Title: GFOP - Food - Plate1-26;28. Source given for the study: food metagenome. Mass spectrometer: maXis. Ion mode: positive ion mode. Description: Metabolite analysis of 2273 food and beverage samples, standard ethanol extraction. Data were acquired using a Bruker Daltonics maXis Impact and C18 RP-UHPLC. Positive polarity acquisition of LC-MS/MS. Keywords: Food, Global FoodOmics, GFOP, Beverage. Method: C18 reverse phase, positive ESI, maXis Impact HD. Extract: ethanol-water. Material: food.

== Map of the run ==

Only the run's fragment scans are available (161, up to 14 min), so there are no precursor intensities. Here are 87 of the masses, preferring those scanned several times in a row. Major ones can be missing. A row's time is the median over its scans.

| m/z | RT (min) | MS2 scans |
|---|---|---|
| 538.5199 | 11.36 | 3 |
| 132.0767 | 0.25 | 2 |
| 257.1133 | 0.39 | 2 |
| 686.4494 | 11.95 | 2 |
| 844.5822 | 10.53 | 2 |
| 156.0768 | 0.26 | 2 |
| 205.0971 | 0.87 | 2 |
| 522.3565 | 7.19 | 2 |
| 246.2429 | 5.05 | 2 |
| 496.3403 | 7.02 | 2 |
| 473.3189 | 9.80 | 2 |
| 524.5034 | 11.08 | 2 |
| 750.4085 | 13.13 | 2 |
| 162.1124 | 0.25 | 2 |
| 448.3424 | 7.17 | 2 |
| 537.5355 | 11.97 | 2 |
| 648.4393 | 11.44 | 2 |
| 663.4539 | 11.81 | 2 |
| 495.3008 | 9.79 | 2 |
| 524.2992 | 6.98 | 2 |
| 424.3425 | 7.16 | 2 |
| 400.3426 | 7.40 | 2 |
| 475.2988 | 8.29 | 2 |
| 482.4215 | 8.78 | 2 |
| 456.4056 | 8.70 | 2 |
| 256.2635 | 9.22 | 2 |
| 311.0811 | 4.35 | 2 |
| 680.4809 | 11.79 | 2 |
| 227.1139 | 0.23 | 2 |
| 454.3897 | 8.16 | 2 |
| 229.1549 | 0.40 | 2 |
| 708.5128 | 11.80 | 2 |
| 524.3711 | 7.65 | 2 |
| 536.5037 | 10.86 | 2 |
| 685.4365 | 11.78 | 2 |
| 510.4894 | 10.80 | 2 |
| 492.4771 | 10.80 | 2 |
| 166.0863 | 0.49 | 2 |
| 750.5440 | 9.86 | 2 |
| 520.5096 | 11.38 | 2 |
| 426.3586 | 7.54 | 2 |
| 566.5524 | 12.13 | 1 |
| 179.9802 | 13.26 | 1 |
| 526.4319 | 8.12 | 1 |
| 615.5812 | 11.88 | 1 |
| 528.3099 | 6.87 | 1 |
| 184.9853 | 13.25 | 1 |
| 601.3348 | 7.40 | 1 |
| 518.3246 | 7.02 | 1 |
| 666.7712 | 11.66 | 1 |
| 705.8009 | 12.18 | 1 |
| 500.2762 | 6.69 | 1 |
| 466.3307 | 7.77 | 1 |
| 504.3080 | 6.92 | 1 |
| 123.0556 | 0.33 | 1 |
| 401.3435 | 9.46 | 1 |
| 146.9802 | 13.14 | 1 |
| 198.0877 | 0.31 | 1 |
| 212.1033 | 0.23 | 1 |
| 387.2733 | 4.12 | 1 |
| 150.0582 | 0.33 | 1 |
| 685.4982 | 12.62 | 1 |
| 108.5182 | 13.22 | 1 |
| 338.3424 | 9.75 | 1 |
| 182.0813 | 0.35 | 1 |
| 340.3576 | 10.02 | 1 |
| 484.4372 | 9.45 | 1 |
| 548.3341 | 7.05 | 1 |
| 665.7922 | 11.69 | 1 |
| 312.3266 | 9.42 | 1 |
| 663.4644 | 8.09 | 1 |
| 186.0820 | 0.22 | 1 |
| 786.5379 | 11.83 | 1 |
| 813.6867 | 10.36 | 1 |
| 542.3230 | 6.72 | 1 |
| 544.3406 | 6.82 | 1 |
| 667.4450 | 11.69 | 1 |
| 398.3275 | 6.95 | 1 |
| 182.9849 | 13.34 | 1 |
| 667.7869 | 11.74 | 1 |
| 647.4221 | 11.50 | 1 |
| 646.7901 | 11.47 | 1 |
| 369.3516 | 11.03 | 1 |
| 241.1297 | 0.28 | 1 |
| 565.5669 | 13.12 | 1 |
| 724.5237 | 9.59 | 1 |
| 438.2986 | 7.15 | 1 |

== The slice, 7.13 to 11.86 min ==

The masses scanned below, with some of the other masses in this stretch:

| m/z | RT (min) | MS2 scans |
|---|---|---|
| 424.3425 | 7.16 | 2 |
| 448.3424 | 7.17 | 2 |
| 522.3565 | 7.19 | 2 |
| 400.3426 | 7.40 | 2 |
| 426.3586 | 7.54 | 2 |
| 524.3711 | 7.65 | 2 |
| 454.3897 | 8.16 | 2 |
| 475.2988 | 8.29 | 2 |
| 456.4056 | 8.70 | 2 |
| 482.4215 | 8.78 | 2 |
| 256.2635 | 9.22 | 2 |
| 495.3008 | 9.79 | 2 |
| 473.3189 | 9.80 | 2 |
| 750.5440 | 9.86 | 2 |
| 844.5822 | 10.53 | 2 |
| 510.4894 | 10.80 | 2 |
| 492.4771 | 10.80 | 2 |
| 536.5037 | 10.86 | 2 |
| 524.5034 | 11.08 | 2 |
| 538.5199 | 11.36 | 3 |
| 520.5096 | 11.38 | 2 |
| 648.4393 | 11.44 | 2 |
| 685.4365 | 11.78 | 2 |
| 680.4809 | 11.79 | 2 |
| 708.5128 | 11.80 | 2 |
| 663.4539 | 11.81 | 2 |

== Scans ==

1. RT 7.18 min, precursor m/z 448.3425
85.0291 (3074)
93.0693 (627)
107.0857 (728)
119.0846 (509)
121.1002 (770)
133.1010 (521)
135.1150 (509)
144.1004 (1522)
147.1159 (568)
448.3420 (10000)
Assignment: The ion is C27H46NO4+. (p = 1.00).
Peak formulas, by exact mass: 448.3420 C27H46NO4+ (precursor); 133.1010 C10H13+; 107.0857 C8H11+; 93.0693 C7H9+; 85.0291 C4H5O2+

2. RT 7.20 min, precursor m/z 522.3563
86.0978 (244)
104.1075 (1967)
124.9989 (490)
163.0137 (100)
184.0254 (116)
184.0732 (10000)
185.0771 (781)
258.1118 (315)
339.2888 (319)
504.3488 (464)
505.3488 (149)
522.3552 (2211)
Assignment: Lipid: LPC 18:1 (C26H52NO7P, [M+H]+).
Peak formulas, by exact mass: 522.3552 C26H53NO7P+ (precursor); 184.0732 C5H15NO4P+; 104.1075 C5H14NO+

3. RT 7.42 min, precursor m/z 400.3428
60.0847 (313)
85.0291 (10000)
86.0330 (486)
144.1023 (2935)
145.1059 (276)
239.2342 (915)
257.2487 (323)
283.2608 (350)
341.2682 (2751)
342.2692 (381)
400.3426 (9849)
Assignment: The ion is C23H46NO4+. (p = 1.00).
Peak formulas, by exact mass: 400.3426 C23H46NO4+ (precursor); 341.2682 C20H37O4+; 144.1023 C7H14NO2+; 85.0291 C4H5O2+

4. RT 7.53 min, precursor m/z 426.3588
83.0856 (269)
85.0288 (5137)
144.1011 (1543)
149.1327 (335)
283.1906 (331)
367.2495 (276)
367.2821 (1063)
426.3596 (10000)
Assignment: Level 3: CAR 18:1 | C25H47NO4 | [M+H]+.
Peak formulas, by exact mass: 426.3596 C25H48NO4+ (precursor); 283.1906 C16H27O4+; 149.1327 C11H17+; 85.0288 C4H5O2+; 83.0856 C6H11+

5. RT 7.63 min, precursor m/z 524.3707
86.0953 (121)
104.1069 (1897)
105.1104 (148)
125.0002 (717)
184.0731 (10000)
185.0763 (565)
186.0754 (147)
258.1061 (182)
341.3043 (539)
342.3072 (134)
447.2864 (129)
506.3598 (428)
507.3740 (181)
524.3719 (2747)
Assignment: [M+H]+ of LPC 18:0, C26H54NO7P (rule-based lipid annotation). Branching and the place of the chain on the backbone are not determined.
Peak formulas, by exact mass: 524.3719 C26H55NO7P+ (precursor); 506.3598 C26H53NO6P+; 341.3043 C21H41O3+; 184.0731 C5H15NO4P+; 125.0002 C2H6O4P+; 104.1069 C5H14NO+

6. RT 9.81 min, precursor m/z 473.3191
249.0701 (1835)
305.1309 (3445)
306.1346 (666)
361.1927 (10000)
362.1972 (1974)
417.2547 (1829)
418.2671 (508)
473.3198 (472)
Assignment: Likely formula C29H45O3P ([M+H]+, ion C29H46O3P+). (p = 0.94).
Candidates for C29H45O3P [M+H]+, with the chance of each: CC(C)(C)c1ccc(OP(C)(=O)Oc2ccc(C(C)(C)C)cc2C(C)(C)C)c(C(C)(C)C)c1 25%; bis(2,4-ditert-butylphenyl) methyl phosphite, COP(Oc1ccc(C(C)(C)C)cc1C(C)(C)C)Oc1ccc(C(C)(C)C)cc1C(C)(C)C 14%; Cc1cc(C(C)(C)C)c(OP(O)Oc2ccc(C(C)(C)C)cc2C(C)(C)C)c(C(C)(C)C)c1 11%; other 50%
Peak formulas, by exact mass: 473.3198 C29H46O3P+ (precursor); 417.2547 C25H38O3P+; 361.1927 C21H30O3P+; 305.1309 C17H22O3P+

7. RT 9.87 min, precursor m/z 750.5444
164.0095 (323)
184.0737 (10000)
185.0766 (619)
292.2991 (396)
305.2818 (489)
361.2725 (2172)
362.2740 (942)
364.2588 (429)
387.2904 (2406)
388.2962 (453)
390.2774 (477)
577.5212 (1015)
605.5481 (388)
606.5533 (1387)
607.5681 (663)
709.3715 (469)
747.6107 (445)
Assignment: The ion is C43H77NO7P+. (p = 0.99). Likely class: Glycerophospholipids.
Peak formulas, by exact mass: 607.5681 C39H75O4+; 577.5212 C37H69O4+; 390.2774 C20H41NO4P+; 387.2904 C25H39O3+; 361.2725 C23H37O3+; 184.0737 C5H15NO4P+

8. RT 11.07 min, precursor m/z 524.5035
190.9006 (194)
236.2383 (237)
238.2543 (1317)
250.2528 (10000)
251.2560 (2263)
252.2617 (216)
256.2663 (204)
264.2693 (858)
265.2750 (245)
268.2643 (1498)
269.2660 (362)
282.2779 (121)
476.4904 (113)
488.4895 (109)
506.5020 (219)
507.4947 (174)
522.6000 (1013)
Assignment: Likely formula C33H65NO3 ([M+H]+, ion C33H66NO3+). (p = 1.00).
Peak formulas, by exact mass: 268.2643 C17H34NO+; 264.2693 C18H34N+; 250.2528 C17H32N+; 238.2543 C16H32N+

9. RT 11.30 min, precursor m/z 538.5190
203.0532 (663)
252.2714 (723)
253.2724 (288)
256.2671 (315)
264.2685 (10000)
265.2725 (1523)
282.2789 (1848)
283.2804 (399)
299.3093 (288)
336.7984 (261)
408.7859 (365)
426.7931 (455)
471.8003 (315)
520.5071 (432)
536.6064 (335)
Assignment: Level 3: Cer 18:1;O2/16:0 | C34H67NO3 | [M+H]+. Double-bond positions are not determined.
Peak formulas, by exact mass: 520.5071 C34H66NO2+; 282.2789 C18H36NO+; 264.2685 C18H34N+

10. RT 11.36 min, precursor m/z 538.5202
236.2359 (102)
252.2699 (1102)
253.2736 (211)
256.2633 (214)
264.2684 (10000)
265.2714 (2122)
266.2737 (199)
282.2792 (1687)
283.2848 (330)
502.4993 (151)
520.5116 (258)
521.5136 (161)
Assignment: Fragments are those of a ceramide. Mass fits Cer 18:1;O2/16:0, C34H67NO3, as [M+H]+. Double-bond positions are not determined.
Peak formulas, by exact mass: 282.2792 C18H36NO+; 264.2684 C18H34N+; 252.2699 C17H34N+

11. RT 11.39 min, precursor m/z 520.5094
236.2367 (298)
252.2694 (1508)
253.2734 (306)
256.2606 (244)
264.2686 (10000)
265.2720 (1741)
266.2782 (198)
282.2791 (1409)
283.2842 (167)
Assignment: Comes out with scan 9, and together they fit one molecule, C34H67NO3, as [M+H]+ there and [M+H-H2O]+ here. Lipid: Cer 18:1;O2/16:0 (C34H67NO3, [M+H-H2O]+).
Peak formulas, by exact mass: 282.2791 C18H36NO+; 264.2686 C18H34N+; 252.2694 C17H34N+

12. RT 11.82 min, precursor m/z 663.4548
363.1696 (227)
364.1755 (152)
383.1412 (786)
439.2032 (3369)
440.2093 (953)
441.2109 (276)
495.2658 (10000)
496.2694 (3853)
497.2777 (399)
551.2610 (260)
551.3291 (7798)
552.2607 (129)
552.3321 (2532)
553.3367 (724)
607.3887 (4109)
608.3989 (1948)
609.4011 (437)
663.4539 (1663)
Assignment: [M+H]+, C42H63O4P, CC(C)(C)c1ccc(OP(=O)(Oc2ccc(C(C)(C)C)cc2C(C)(C)C)Oc2ccc(C(C)(C)C)cc2C(C)(C)C)c(C(C)(C)C)c1, Tris(2,4-di-tert-butylphenyl)phosphate [level 2].
Peak formulas, by exact mass: 663.4539 C42H64O4P+ (precursor); 608.3989 C38H57O4P+•; 551.3291 C34H48O4P+; 495.2658 C30H40O4P+; 439.2032 C26H32O4P+; 383.1412 C22H24O4P+

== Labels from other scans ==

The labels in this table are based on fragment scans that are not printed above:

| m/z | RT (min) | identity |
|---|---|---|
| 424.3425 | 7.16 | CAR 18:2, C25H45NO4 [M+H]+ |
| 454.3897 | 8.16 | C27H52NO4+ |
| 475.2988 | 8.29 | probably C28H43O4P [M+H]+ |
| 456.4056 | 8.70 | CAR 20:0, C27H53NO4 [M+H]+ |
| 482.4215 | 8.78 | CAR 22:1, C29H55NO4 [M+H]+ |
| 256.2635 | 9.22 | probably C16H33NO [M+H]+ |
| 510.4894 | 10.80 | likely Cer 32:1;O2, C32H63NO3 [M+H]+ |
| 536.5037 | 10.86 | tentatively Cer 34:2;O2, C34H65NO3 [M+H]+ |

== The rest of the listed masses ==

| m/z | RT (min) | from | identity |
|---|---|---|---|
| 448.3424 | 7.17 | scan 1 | C27H46NO4+ |
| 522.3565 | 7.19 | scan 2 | LPC 18:1, C26H52NO7P [M+H]+ |
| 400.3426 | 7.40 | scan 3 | C23H46NO4+ |
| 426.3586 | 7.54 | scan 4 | CAR 18:1, C25H47NO4 [M+H]+ |
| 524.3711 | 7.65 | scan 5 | LPC 18:0, C26H54NO7P [M+H]+ |
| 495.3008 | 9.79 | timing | probably [M+Na]+ of the molecule that gives 473.3189 (C29H45O3P) |
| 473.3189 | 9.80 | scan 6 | probably C29H45O3P [M+H]+ |
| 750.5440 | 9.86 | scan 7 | C43H77NO7P+ |
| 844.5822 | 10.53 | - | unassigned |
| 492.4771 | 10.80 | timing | probably [M+H-H2O]+ of the molecule that gives 510.4894 (likely Cer 32:1;O2) |
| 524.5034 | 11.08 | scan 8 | probably C33H65NO3 [M+H]+ |
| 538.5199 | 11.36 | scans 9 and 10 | Cer 18:1;O2/16:0, C34H67NO3 [M+H]+ |
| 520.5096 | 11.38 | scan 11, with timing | probably [M+H-H2O]+ of the molecule that gives 538.5199 (Cer 18:1;O2/16:0) |
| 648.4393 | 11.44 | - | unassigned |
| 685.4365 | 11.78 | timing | probably [M+Na]+ of the molecule that gives 663.4539 (putatively Tris(2,4-di-tert-butylphenyl)phosphate), usually a lab contaminant |
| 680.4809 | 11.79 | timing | probably [M+NH4]+ of the molecule that gives 663.4539 (putatively Tris(2,4-di-tert-butylphenyl)phosphate), usually a lab contaminant |
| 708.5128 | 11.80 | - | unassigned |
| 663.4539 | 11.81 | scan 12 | putatively Tris(2,4-di-tert-butylphenyl)phosphate, C42H63O4P [M+H]+, usually a lab contaminant |

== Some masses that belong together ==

- At 9.80 min, 2 masses probably come from one molecule, C29H45O3P: 473.3189 [M+H]+ and 495.3008 [M+Na]+.
- At 10.80 min, 2 masses probably come from one molecule, likely Cer 32:1;O2 (C32H63NO3): 510.4894 [M+H]+ and 492.4771 [M+H-H2O]+.
- At 11.36 min, 2 masses probably come from one molecule, Cer 18:1;O2/16:0 (C34H67NO3): 538.5199 [M+H]+ and 520.5096 [M+H-H2O]+.
- At 11.81 min, 3 masses probably come from one molecule, putatively Tris(2,4-di-tert-butylphenyl)phosphate (C42H63O4P), usually a lab contaminant: 663.4539 [M+H]+, 685.4365 [M+Na]+ and 680.4809 [M+NH4]+.